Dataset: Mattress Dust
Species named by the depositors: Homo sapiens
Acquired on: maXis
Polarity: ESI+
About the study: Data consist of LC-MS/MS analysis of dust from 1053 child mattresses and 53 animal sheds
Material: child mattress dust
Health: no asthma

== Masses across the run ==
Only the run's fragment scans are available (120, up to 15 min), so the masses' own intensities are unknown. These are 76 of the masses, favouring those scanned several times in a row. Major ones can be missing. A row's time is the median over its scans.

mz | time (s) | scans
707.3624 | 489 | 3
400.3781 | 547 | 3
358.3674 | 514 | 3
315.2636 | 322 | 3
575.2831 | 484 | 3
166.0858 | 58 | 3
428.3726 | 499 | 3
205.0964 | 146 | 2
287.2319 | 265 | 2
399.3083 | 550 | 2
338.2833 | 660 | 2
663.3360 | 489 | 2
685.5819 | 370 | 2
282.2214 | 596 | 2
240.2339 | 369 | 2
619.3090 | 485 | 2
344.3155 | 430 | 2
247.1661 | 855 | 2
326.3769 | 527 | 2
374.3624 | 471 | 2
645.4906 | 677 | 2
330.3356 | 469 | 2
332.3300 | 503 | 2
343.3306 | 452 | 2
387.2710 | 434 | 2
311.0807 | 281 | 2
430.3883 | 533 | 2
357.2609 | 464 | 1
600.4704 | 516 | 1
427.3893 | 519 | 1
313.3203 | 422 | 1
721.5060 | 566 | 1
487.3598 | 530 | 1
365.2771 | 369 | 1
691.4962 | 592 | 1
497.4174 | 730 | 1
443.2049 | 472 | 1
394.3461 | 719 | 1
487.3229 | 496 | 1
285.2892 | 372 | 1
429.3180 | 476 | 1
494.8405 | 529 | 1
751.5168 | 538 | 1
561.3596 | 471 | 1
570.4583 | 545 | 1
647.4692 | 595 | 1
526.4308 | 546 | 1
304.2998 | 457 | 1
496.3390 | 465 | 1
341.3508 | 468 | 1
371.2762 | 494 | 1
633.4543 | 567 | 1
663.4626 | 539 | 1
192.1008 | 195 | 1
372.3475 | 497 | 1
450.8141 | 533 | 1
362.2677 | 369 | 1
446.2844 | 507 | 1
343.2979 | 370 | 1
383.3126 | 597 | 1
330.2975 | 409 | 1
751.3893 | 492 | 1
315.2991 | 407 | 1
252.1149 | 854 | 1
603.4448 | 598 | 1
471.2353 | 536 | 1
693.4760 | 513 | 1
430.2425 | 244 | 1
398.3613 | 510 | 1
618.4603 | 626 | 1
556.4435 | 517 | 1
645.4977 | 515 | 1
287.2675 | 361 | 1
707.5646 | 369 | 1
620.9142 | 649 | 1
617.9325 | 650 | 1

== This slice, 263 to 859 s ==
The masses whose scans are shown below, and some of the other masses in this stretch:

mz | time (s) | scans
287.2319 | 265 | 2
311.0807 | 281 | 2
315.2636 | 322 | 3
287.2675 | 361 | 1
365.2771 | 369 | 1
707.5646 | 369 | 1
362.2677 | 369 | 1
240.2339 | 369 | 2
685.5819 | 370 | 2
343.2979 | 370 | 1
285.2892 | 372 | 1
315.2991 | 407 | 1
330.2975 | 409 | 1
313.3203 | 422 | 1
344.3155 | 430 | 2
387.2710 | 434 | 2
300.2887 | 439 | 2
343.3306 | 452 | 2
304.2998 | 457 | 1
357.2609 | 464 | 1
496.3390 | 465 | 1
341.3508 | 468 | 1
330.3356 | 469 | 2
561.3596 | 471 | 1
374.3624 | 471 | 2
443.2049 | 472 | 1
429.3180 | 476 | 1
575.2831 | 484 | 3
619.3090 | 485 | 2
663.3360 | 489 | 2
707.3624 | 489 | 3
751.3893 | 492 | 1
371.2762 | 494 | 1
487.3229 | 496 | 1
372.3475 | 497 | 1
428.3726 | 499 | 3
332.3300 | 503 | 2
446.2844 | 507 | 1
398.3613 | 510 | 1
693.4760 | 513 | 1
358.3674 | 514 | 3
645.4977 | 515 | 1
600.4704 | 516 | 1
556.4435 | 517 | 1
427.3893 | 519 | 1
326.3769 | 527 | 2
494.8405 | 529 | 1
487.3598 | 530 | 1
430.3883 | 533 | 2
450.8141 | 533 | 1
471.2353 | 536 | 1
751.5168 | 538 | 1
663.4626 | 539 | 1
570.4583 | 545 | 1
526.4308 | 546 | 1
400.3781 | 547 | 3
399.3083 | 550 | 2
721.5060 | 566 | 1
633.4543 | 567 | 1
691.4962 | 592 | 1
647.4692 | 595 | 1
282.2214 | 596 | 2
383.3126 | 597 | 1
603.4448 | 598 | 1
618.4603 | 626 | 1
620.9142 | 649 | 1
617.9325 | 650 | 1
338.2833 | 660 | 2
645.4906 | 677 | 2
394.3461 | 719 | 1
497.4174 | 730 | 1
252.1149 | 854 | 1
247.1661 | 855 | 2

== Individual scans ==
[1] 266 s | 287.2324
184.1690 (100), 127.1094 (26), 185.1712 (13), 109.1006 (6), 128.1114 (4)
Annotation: [M+H]+ of C15H30N2O3, probably carboxymethyl-dimethyl-[3-(octanoylamino)propyl]azanium, CCCCCCCC(=O)NCCC[N+](C)(C)CC(=O)[O-].
Fragment ions:
- m/z 184.1690 C11H22NO+ from *CCCNC(=O)CCCCCCC
- m/z 109.1006 C8H13+
Ranked candidates for C15H30N2O3 [M+H]+:
- carboxymethyl-dimethyl-[3-(octanoylamino)propyl]azanium, CCCCCCCC(=O)NCCC[N+](C)(C)CC(=O)[O-] (0.82)
- not listed (0.18)

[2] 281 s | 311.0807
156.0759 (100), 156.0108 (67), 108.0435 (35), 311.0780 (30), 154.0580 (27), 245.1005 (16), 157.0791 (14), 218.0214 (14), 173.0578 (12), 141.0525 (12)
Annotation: [M+H]+ of C12H14N4O4S, probably Sulfadimethoxine, COc1cc(NS(=O)(=O)c2ccc(N)cc2)nc(OC)n1.
Fragment ions:
- m/z 311.0780 C12H15N4O4S+ precursor
- m/z 245.1005 C12H13N4O2+ (loss of H2O2S)
- m/z 156.0759 C6H10N3O2+ from *Nc1cc(OC)nc(OC)n1
- m/z 156.0108 C6H6NO2S+ from *S(=O)(=O)c1ccc(N)cc1
- m/z 108.0435 C6H6NO+
Ranked candidates for C12H14N4O4S [M+H]+:
- Sulfadimethoxine, COc1cc(NS(=O)(=O)c2ccc(N)cc2)nc(OC)n1 (0.78)
- sulphamoprine, COc1cc(OC)nc(NS(=O)(=O)c2ccc(N)cc2)n1 (0.09)
- Sulfadoxine, COc1ncnc(NS(=O)(=O)c2ccc(N)cc2)c1OC (0.05)
- not listed (0.08)

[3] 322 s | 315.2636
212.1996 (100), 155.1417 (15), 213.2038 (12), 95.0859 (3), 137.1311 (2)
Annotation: Tentatively 2-[3-(decanoylamino)propyl-dimethylazaniumyl]acetate, CCCCCCCCCC(=O)NCCC[N+](C)(C)CC(=O)[O-] (C17H34N2O3, [M+H]+).
Fragment ions:
- m/z 212.1996 C13H26NO+
- m/z 155.1417 C10H19O+
Ranked candidates for C17H34N2O3 [M+H]+:
- 2-[3-(decanoylamino)propyl-dimethylazaniumyl]acetate, CCCCCCCCCC(=O)NCCC[N+](C)(C)CC(=O)[O-] (0.54)
- not listed (0.46)

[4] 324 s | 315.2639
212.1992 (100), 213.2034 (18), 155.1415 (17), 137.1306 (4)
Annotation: Tentatively 2-[3-(decanoylamino)propyl-dimethylazaniumyl]acetate, CCCCCCCCCC(=O)NCCC[N+](C)(C)CC(=O)[O-] (C17H34N2O3, [M+H]+).
Fragment ions:
- m/z 212.1992 C13H26NO+
- m/z 155.1415 C10H19O+
- m/z 137.1306 C10H17+
Ranked candidates for C17H34N2O3 [M+H]+:
- 2-[3-(decanoylamino)propyl-dimethylazaniumyl]acetate, CCCCCCCCCC(=O)NCCC[N+](C)(C)CC(=O)[O-] (0.54)
- not listed (0.46)

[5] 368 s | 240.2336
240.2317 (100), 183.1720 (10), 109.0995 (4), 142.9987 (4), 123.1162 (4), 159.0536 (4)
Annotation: Best ion formula, uncertain: C15H30NO+. This scan alone may not settle the call.

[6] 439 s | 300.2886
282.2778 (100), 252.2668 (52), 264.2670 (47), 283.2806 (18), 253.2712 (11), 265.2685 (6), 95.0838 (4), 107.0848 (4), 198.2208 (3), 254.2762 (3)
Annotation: C18H38NO2+; most likely C18H37NO2 as [M+H]+. No structure assigned. This scan alone may not settle the call.
Fragment ions:
- m/z 282.2778 C18H36NO+ (loss of H2O)
- m/z 264.2670 C18H34N+ (loss of 2 H2O)
- m/z 252.2668 C17H34N+ (loss of CH4O2)
- m/z 95.0838 C7H11+

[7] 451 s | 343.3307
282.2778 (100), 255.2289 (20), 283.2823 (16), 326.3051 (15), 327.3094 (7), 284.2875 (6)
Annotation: C20H43N2O2+; most likely C20H42N2O2 as [M+H]+. No structure assigned.
Fragment ions:
- m/z 326.3051 C20H40NO2+ (loss of NH3)
- m/z 282.2778 C18H36NO+ (loss of C2H7NO)
- m/z 255.2289 C16H31O2+ (loss of C4H12N2)

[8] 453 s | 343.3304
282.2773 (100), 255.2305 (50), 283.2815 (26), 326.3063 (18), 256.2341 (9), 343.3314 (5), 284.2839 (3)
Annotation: C20H43N2O2+; most likely C20H42N2O2 as [M+H]+. No structure assigned.
Fragment ions:
- m/z 343.3314 C20H43N2O2+ precursor
- m/z 326.3063 C20H40NO2+ (loss of NH3)
- m/z 282.2773 C18H36NO+ (loss of C2H7NO)
- m/z 255.2305 C16H31O2+ (loss of C4H12N2)

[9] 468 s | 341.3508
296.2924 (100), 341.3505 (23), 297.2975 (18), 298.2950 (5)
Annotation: Likely N-[3-(dimethylamino)propyl]hexadecanamide, CCCCCCCCCCCCCCCC(=O)NCCCN(C)C or a close isomer (C21H44N2O, [M+H]+). Class: Fatty Acyls.
Fragment ions:
- m/z 341.3505 C21H45N2O+ precursor
- m/z 296.2924 C19H38NO+ (loss of C2H7N)

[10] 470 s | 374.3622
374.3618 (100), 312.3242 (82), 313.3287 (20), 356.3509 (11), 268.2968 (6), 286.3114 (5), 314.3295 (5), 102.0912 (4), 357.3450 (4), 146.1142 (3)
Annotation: Likely 2-[hexadecyl-[2-(2-hydroxyethoxy)ethyl]amino]ethanol, CCCCCCCCCCCCCCCCN(CCO)CCOCCO or a close isomer (C22H47NO3, [M+H]+). Class: Organonitrogen compounds.
Fragment ions:
- m/z 374.3618 C22H48NO3+ precursor
- m/z 356.3509 C22H46NO2+ (loss of H2O)
- m/z 312.3242 C20H42NO+ (loss of C2H6O2)
- m/z 286.3114 C18H40NO+ (loss of C4H8O2)
- m/z 268.2968 C18H38N+
- m/z 102.0912 C5H12NO+

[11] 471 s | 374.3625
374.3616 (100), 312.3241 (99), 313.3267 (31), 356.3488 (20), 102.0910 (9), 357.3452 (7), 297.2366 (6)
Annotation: Likely 2-[hexadecyl-[2-(2-hydroxyethoxy)ethyl]amino]ethanol, CCCCCCCCCCCCCCCCN(CCO)CCOCCO or a close isomer (C22H47NO3, [M+H]+). Class: Organonitrogen compounds.
Fragment ions:
- m/z 374.3616 C22H48NO3+ precursor
- m/z 356.3488 C22H46NO2+ (loss of H2O)
- m/z 312.3241 C20H42NO+ (loss of C2H6O2)
- m/z 102.0910 C5H12NO+

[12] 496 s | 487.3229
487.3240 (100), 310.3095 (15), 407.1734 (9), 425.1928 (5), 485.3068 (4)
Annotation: Best ion formula, uncertain: C24H48NaO8+. This ion alone may not settle the call.

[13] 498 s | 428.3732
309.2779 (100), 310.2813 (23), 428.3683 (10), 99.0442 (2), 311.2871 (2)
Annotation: Tentatively CCCCCCCCC=CCCCCCCCC(=O)OCC[N+](C)(CCO)CCO or a related isomer (C25H50NO4, [M]+).
Fragment ions:
- m/z 428.3683 C25H50NO4+ precursor
- m/z 309.2779 C20H37O2+

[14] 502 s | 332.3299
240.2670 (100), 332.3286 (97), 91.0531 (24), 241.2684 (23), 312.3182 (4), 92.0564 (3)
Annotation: Tentatively dodecyl-[(4-ethylphenyl)methyl]-dimethylazanium, CCCCCCCCCCCC[N+](C)(C)Cc1ccc(CC)cc1 or a related isomer (C23H42N, [M]+). This scan alone may not settle the call.
Fragment ions:
- m/z 332.3286 C23H42N+ precursor
- m/z 240.2670 C16H34N+ (loss of C7H8)
- m/z 91.0531 C7H7+

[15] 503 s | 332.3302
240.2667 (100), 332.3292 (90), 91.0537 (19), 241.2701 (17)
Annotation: Tentatively dodecyl-[(4-ethylphenyl)methyl]-dimethylazanium, CCCCCCCCCCCC[N+](C)(C)Cc1ccc(CC)cc1 or a related isomer (C23H42N, [M]+). This scan alone may not settle the call.
Fragment ions:
- m/z 332.3292 C23H42N+ precursor
- m/z 240.2667 C16H34N+ (loss of C7H8)
- m/z 91.0537 C7H7+

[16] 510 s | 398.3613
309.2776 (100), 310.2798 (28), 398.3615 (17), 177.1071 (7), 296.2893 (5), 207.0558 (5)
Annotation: The ion is C24H48NO3+. Class: Fatty Acyls. This scan alone may not settle the call.
Fragment ions:
- m/z 398.3615 C24H48NO3+ precursor
- m/z 309.2776 C20H37O2+ (loss of C4H11NO)
Ranked candidates for C24H48NO3 [M]+:
- CCCCCCCCC=CCCCCCCCC(=O)OCC[N+](C)(C)CCO (0.18)
- not listed (0.82)

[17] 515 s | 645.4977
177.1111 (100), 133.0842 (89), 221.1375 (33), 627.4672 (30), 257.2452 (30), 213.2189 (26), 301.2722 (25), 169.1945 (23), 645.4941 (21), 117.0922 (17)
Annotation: Small ions: 169.1945 C12H25+. Candidate ion formulas, none certain: C35H70N2O6P+ 0.47; C34H69N4O5S+ 0.24; C35H69N2O8+ 0.10. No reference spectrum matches.

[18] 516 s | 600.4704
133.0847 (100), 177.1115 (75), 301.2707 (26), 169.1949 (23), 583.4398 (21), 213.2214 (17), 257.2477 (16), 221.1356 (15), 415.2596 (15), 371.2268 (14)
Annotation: Tentatively Polidocanol, CCCCCCCCCCCCOCCOCCOCCOCCOCCOCCOCCOCCOCCO or a related isomer (C30H62O10, [M+NH4]+).
Fragment ions:
- m/z 583.4398 C30H63O10+ (loss of NH3)
- m/z 371.2268 C16H35O9+
- m/z 301.2707 C18H37O3+
- m/z 257.2477 C16H33O2+
- m/z 221.1356 C10H21O5+
- m/z 213.2214 C14H29O+
- m/z 177.1115 C8H17O4+
- m/z 169.1949 C12H25+
- m/z 133.0847 C6H13O3+

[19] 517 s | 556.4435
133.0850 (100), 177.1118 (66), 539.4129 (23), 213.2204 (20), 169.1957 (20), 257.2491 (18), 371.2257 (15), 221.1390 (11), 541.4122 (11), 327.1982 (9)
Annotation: Tentatively Octaethylene glycol monododecyl ether, CCCCCCCCCCCCOCCOCCOCCOCCOCCOCCOCCOCCO or a related isomer (C28H58O9, [M+NH4]+). Class: Organooxygen compounds.
Fragment ions:
- m/z 539.4129 C28H59O9+ (loss of NH3)
- m/z 371.2257 C16H35O9+
- m/z 327.1982 C14H31O8+
- m/z 257.2491 C16H33O2+
- m/z 221.1390 C10H21O5+
- m/z 213.2204 C14H29O+
- m/z 177.1118 C8H17O4+
- m/z 169.1957 C12H25+
- m/z 133.0850 C6H13O3+

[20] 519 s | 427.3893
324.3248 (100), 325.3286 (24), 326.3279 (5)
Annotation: Tentatively carboxymethyl-dimethyl-[3-(octadecanoylamino)propyl]azanium, CCCCCCCCCCCCCCCCCC(=O)NCCC[N+](C)(C)CC(=O)[O-] or a related isomer (C25H50N2O3, [M+H]+).
Fragment ions:
- m/z 324.3248 C21H42NO+

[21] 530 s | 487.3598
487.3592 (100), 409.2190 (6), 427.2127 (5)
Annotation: Best ion formula, uncertain: C25H52NaO7+. This ion alone may not settle the call.

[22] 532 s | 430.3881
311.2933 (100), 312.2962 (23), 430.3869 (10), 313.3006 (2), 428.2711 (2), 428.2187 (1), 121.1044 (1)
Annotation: Tentatively bis(2-hydroxyethyl)-methyl-(2-octadecanoyloxyethyl)azanium, CCCCCCCCCCCCCCCCCC(=O)OCC[N+](C)(CCO)CCO or a related isomer (C25H52NO4, [M]+).
Fragment ions:
- m/z 430.3869 C25H52NO4+ precursor
- m/z 311.2933 C20H39O2+

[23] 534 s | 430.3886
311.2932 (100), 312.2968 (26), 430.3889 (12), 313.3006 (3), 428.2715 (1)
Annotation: Tentatively bis(2-hydroxyethyl)-methyl-(2-octadecanoyloxyethyl)azanium, CCCCCCCCCCCCCCCCCC(=O)OCC[N+](C)(CCO)CCO or a related isomer (C25H52NO4, [M]+).
Fragment ions:
- m/z 430.3889 C25H52NO4+ precursor
- m/z 311.2932 C20H39O2+

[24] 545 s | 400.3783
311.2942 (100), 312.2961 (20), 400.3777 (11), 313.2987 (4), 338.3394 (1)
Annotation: Tentatively 2-hydroxyethyl-dimethyl-(2-octadecanoyloxyethyl)azanium, CCCCCCCCCCCCCCCCCC(=O)OCC[N+](C)(C)CCO or a related isomer (C24H50NO3, [M]+).
Fragment ions:
- m/z 400.3777 C24H50NO3+ precursor
- m/z 311.2942 C20H39O2+ (loss of C4H11NO)

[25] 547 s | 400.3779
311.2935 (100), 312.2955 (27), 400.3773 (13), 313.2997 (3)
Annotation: Tentatively 2-hydroxyethyl-dimethyl-(2-octadecanoyloxyethyl)azanium, CCCCCCCCCCCCCCCCCC(=O)OCC[N+](C)(C)CCO or a related isomer (C24H50NO3, [M]+).
Fragment ions:
- m/z 400.3773 C24H50NO3+ precursor
- m/z 311.2935 C20H39O2+ (loss of C4H11NO)

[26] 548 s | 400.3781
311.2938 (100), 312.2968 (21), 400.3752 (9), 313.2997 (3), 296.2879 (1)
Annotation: Tentatively 2-hydroxyethyl-dimethyl-(2-octadecanoyloxyethyl)azanium, CCCCCCCCCCCCCCCCCC(=O)OCC[N+](C)(C)CCO or a related isomer (C24H50NO3, [M]+).
Fragment ions:
- m/z 400.3752 C24H50NO3+ precursor
- m/z 311.2938 C20H39O2+ (loss of C4H11NO)

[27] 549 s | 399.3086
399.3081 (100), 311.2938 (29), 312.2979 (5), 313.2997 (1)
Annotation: Tentatively 2-[2-[2-(2-tridecan-7-yloxyethoxy)ethoxy]ethoxy]ethanol, CCCCCCC(CCCCCC)OCCOCCOCCOCCO or a related isomer (C21H44O5, [M+Na]+). Class: Organooxygen compounds. This ion alone may not settle the call.
Fragment ions:
- m/z 399.3081 C21H44NaO5+ precursor
- m/z 311.2938 C20H39O2+

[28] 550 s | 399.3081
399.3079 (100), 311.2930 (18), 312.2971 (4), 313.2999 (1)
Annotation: Tentatively 2-[2-[2-(2-tridecan-7-yloxyethoxy)ethoxy]ethoxy]ethanol, CCCCCCC(CCCCCC)OCCOCCOCCOCCO or a related isomer (C21H44O5, [M+Na]+). Class: Organooxygen compounds. This ion alone may not settle the call.
Fragment ions:
- m/z 399.3079 C21H44NaO5+ precursor
- m/z 311.2930 C20H39O2+

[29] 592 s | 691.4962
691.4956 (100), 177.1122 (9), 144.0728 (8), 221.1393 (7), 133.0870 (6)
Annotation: C35H72NaO11+; most likely C35H72O11 as [M+Na]+. No structure assigned. This ion alone may not settle the call.
Fragment ions:
- m/z 691.4956 C35H72NaO11+ precursor
- m/z 221.1393 C10H21O5+
- m/z 177.1122 C8H17O4+
- m/z 133.0870 C6H13O3+

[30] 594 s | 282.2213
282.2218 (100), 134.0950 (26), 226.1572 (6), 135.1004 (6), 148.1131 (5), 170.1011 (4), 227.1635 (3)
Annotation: [M+H]+ of C20H27N, probably DBDPA, CC(C)(C)c1ccc(Nc2ccc(C(C)(C)C)cc2)cc1. Class: Benzene and substituted derivatives.
Fragment ions:
- m/z 282.2218 C20H28N+ precursor
- m/z 226.1572 C16H20N+ from *c1ccc(Nc2ccc(C(C)(C)C)cc2)cc1
- m/z 148.1131 C10H14N+ from *Nc1ccc(C(C)(C)C)cc1
- m/z 134.0950 C9H12N+
Ranked candidates for C20H27N [M+H]+:
- DBDPA, CC(C)(C)c1ccc(Nc2ccc(C(C)(C)C)cc2)cc1 (0.75)
- 4-butyl-N-(4-tert-butylphenyl)aniline, CCCCc1ccc(Nc2ccc(C(C)(C)C)cc2)cc1 (0.04)
- not listed (0.21)

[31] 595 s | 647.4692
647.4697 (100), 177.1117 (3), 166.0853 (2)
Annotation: C33H68NaO10+; most likely C33H68O10 as [M+Na]+. No structure assigned. This scan alone may not settle the call.
Fragment ions:
- m/z 647.4697 C33H68NaO10+ precursor
- m/z 177.1117 C8H17O4+
Ranked candidates for C33H68O10 [M+Na]+:
- CCCCCCCCCCCCCCCOCCOCCOCCOCCOCCOCCOCCOCCOCCO (0.17)
- CCCCCCCCCCCCOCC(C)OCC(C)OCC(C)OCCOCCOCCOCCOCCOCCO (0.07)
- CCCCCCCCCCCCCOCCOCCOCCOCCOCCOCCOCCOCCOCCOCC (0.06)
- not listed (0.70)

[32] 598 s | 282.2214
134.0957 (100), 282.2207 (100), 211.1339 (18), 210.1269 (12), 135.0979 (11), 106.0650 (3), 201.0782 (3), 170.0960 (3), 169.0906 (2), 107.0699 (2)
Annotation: Tentatively N-phenyl-4-(2,4,4-trimethylpentan-2-yl)aniline, CC(C)(C)CC(C)(C)c1ccc(Nc2ccccc2)cc1 (C20H27N, [M+H]+). Class: Benzene and substituted derivatives.
Fragment ions:
- m/z 282.2207 C20H28N+ precursor
- m/z 210.1269 C15H16N+ (loss of C5H12)
- m/z 134.0957 C9H12N+
Ranked candidates for C20H27N [M+H]+:
- N-phenyl-4-(2,4,4-trimethylpentan-2-yl)aniline, CC(C)(C)CC(C)(C)c1ccc(Nc2ccccc2)cc1 (0.58)
- DBDPA, CC(C)(C)c1ccc(Nc2ccc(C(C)(C)C)cc2)cc1 (0.10)
- 4-(2-methylheptan-2-yl)-N-phenylaniline, CCCCCC(C)(C)c1ccc(Nc2ccccc2)cc1 (0.06)
- not listed (0.26)

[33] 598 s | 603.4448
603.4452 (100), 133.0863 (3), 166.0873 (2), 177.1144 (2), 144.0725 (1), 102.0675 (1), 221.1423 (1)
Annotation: Best ion formula, uncertain: C31H64NaO9+. This scan alone may not settle the call.

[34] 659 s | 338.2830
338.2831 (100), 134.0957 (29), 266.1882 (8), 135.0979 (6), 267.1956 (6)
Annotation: [M+H]+ of C24H35N, probably CC(C)(C)CC(C)(C)c1ccc(Nc2ccc(C(C)(C)C)cc2)cc1.
Fragment ions:
- m/z 338.2831 C24H36N+ precursor
- m/z 266.1882 C19H24N+ from *C(C)(C)c1ccc(Nc2ccc(C(C)(C)C)cc2)cc1
- m/z 134.0957 C9H12N+
Ranked candidates for C24H35N [M+H]+:
- CC(C)(C)CC(C)(C)c1ccc(Nc2ccc(C(C)(C)C)cc2)cc1 (0.75)
- not listed (0.25)

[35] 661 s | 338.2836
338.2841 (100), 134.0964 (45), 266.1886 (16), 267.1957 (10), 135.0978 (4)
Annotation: [M+H]+ of C24H35N, probably CC(C)(C)CC(C)(C)c1ccc(Nc2ccc(C(C)(C)C)cc2)cc1. Class: Benzene and substituted derivatives.
Fragment ions:
- m/z 338.2841 C24H36N+ precursor
- m/z 266.1886 C19H24N+ from *C(C)(C)c1ccc(Nc2ccc(C(C)(C)C)cc2)cc1
- m/z 134.0964 C9H12N+
Ranked candidates for C24H35N [M+H]+:
- CC(C)(C)CC(C)(C)c1ccc(Nc2ccc(C(C)(C)C)cc2)cc1 (0.75)
- not listed (0.25)

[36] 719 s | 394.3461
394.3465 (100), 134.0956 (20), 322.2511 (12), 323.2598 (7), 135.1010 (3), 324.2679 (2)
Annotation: [M+H]+ of C28H43N, probably DODPA, CC(C)(C)CC(C)(C)c1ccc(Nc2ccc(C(C)(C)CC(C)(C)C)cc2)cc1. Class: Benzene and substituted derivatives.
Fragment ions:
- m/z 394.3465 C28H44N+ precursor
- m/z 324.2679 C23H34N+ from *C(C)(C)c1ccc(Nc2ccc(C(C)(C)CC(C)(C)C)cc2)cc1
- m/z 322.2511 C23H32N+ from *C(C)(C)c1ccc(Nc2ccc(C(C)(C)CC(C)(C)C)cc2)cc1
- m/z 134.0956 C9H12N+
Ranked candidates for C28H43N [M+H]+:
- DODPA, CC(C)(C)CC(C)(C)c1ccc(Nc2ccc(C(C)(C)CC(C)(C)C)cc2)cc1 (0.71)
- CCCCCC(C)(C)c1ccc(Nc2ccc(C(C)(C)CCCCC)cc2)cc1 (0.12)
- CCC(C)(C)C(C)(C)c1ccc(Nc2ccc(C(C)(C)C(C)(C)CC)cc2)cc1 (0.04)
- not listed (0.13)

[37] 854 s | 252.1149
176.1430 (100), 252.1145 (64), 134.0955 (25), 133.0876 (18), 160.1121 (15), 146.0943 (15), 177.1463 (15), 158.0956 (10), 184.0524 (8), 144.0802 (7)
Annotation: Candidate ion formulas, none certain: C14H19ClNO+ 0.32. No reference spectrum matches.

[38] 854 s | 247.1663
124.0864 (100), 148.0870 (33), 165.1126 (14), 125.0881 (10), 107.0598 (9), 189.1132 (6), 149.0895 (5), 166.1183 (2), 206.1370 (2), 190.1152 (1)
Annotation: Best ion formula, uncertain: C12H19N6+.
Fragment ions:
- m/z 189.1132 C10H13N4+ (loss of C2H6N2)
- m/z 165.1126 C8H13N4+ (loss of C4H6N2)
- m/z 148.0870 C8H10N3+ (loss of C4H9N3)
- m/z 124.0864 C6H10N3+
- m/z 107.0598 C6H7N2+

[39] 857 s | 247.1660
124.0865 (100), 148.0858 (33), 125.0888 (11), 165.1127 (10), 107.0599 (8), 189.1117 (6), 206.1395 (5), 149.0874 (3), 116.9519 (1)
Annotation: Best ion formula, uncertain: C12H19N6+.
Fragment ions:
- m/z 206.1395 C10H16N5+ (loss of C2H3N)
- m/z 189.1117 C10H13N4+ (loss of C2H6N2)
- m/z 165.1127 C8H13N4+ (loss of C4H6N2)
- m/z 148.0858 C8H10N3+ (loss of C4H9N3)
- m/z 124.0865 C6H10N3+
- m/z 107.0599 C6H7N2+

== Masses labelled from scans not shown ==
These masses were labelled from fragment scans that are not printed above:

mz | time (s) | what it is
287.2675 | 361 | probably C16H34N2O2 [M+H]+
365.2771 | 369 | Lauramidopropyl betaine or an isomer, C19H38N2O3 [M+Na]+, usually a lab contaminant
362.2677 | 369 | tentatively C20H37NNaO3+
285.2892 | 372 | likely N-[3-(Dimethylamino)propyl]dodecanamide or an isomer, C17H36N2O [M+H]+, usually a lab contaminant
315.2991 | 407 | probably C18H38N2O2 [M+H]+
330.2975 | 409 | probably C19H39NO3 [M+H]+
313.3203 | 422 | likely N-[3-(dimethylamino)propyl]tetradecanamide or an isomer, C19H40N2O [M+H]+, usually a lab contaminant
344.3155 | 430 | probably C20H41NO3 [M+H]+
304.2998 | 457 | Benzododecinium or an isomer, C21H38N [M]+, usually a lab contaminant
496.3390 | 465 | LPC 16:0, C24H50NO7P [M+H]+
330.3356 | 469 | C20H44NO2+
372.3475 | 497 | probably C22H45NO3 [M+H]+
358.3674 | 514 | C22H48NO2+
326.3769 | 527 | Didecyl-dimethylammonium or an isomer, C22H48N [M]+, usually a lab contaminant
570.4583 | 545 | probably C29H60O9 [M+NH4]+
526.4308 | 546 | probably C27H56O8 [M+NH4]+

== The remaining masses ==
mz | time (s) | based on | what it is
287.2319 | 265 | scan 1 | likely carboxymethyl-dimethyl-[3-(octanoylamino)propyl]azanium, C15H30N2O3 [M+H]+, usually a lab contaminant
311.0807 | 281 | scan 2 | likely Sulfadimethoxine, C12H14N4O4S [M+H]+, often an added standard
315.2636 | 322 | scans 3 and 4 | tentatively 2-[3-(decanoylamino)propyl-dimethylazaniumyl]acetate, C17H34N2O3 [M+H]+, usually a lab contaminant
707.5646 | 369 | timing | probably [2M+Na]+ of the molecule that gives 365.2771 (Lauramidopropyl betaine or an isomer), usually a lab contaminant
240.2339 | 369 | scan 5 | tentatively C15H30NO+
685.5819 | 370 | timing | probably [2M+H]+ of the molecule that gives 365.2771 (Lauramidopropyl betaine or an isomer), usually a lab contaminant
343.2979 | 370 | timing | probably [M+H]+ of the molecule that gives 365.2771 (Lauramidopropyl betaine or an isomer), usually a lab contaminant
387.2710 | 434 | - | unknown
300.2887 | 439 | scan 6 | probably C18H37NO2 [M+H]+
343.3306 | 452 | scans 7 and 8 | probably C20H42N2O2 [M+H]+
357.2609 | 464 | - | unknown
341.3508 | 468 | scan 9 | likely N-[3-(dimethylamino)propyl]hexadecanamide or an isomer, C21H44N2O [M+H]+, usually a lab contaminant
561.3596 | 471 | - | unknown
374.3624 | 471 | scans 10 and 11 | likely 2-[hexadecyl-[2-(2-hydroxyethoxy)ethyl]amino]ethanol or an isomer, C22H47NO3 [M+H]+, usually a lab contaminant
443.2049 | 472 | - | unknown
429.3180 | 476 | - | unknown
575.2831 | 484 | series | probably an ethoxylated polymer, in a series with steps of C2H4O
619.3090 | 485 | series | probably an ethoxylated polymer, in a series with steps of C2H4O
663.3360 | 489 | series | probably an ethoxylated polymer, in a series with steps of C2H4O
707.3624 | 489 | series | probably an ethoxylated polymer, in a series with steps of C2H4O
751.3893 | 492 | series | probably an ethoxylated polymer, in a series with steps of C2H4O
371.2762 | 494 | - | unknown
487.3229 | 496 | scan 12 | tentatively C24H48NaO8+
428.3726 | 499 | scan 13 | tentatively CCCCCCCCC=CCCCCCCCC(=O)OCC[N+](C)(CCO)CCO or an isomer, C25H50NO4 [M]+, usually a lab contaminant
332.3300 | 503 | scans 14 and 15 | tentatively dodecyl-[(4-ethylphenyl)methyl]-dimethylazanium or an isomer, C23H42N [M]+, usually a lab contaminant
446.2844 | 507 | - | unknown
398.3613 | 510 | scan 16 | probably C24H48NO3+
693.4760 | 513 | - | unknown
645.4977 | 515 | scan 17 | unknown
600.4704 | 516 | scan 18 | tentatively Polidocanol or an isomer, C30H62O10 [M+NH4]+, usually a lab contaminant
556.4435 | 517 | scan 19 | tentatively Octaethylene glycol monododecyl ether or an isomer, C28H58O9 [M+NH4]+, usually a lab contaminant
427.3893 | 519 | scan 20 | tentatively carboxymethyl-dimethyl-[3-(octadecanoylamino)propyl]azanium or an isomer, C25H50N2O3 [M+H]+, usually a lab contaminant
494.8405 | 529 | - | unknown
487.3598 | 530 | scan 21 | tentatively C25H52NaO7+
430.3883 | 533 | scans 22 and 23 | tentatively bis(2-hydroxyethyl)-methyl-(2-octadecanoyloxyethyl)azanium or an isomer, C25H52NO4 [M]+, usually a lab contaminant
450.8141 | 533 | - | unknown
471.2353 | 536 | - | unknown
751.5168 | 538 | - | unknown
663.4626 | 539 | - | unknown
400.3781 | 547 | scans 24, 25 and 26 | tentatively 2-hydroxyethyl-dimethyl-(2-octadecanoyloxyethyl)azanium or an isomer, C24H50NO3 [M]+, usually a lab contaminant
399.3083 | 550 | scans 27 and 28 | tentatively 2-[2-[2-(2-tridecan-7-yloxyethoxy)ethoxy]ethoxy]ethanol or an isomer, C21H44O5 [M+Na]+, usually a lab contaminant
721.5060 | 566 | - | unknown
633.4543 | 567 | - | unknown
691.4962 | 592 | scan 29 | probably C35H72O11 [M+Na]+
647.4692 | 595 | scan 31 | probably C33H68O10 [M+Na]+
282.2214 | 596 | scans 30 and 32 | likely DBDPA, C20H27N [M+H]+, usually a lab contaminant
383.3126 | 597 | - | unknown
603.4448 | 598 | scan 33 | tentatively C31H64NaO9+
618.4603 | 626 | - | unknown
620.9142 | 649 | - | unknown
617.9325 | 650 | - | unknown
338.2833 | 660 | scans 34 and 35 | likely CC(C)(C)CC(C)(C)c1ccc(Nc2ccc(C(C)(C)C)cc2)cc1, C24H35N [M+H]+, usually a lab contaminant
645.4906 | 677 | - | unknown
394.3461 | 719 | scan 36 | likely DODPA, C28H43N [M+H]+, usually a lab contaminant
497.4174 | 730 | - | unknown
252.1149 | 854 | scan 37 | unknown
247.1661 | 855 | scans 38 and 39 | tentatively C12H19N6+

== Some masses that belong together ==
- At 369 s, 4 masses probably come from one molecule, Lauramidopropyl betaine or an isomer (C19H38N2O3), usually a lab contaminant: 365.2771 [M+Na]+, 343.2979 [M+H]+, 685.5819 [2M+H]+ and 707.5646 [2M+Na]+.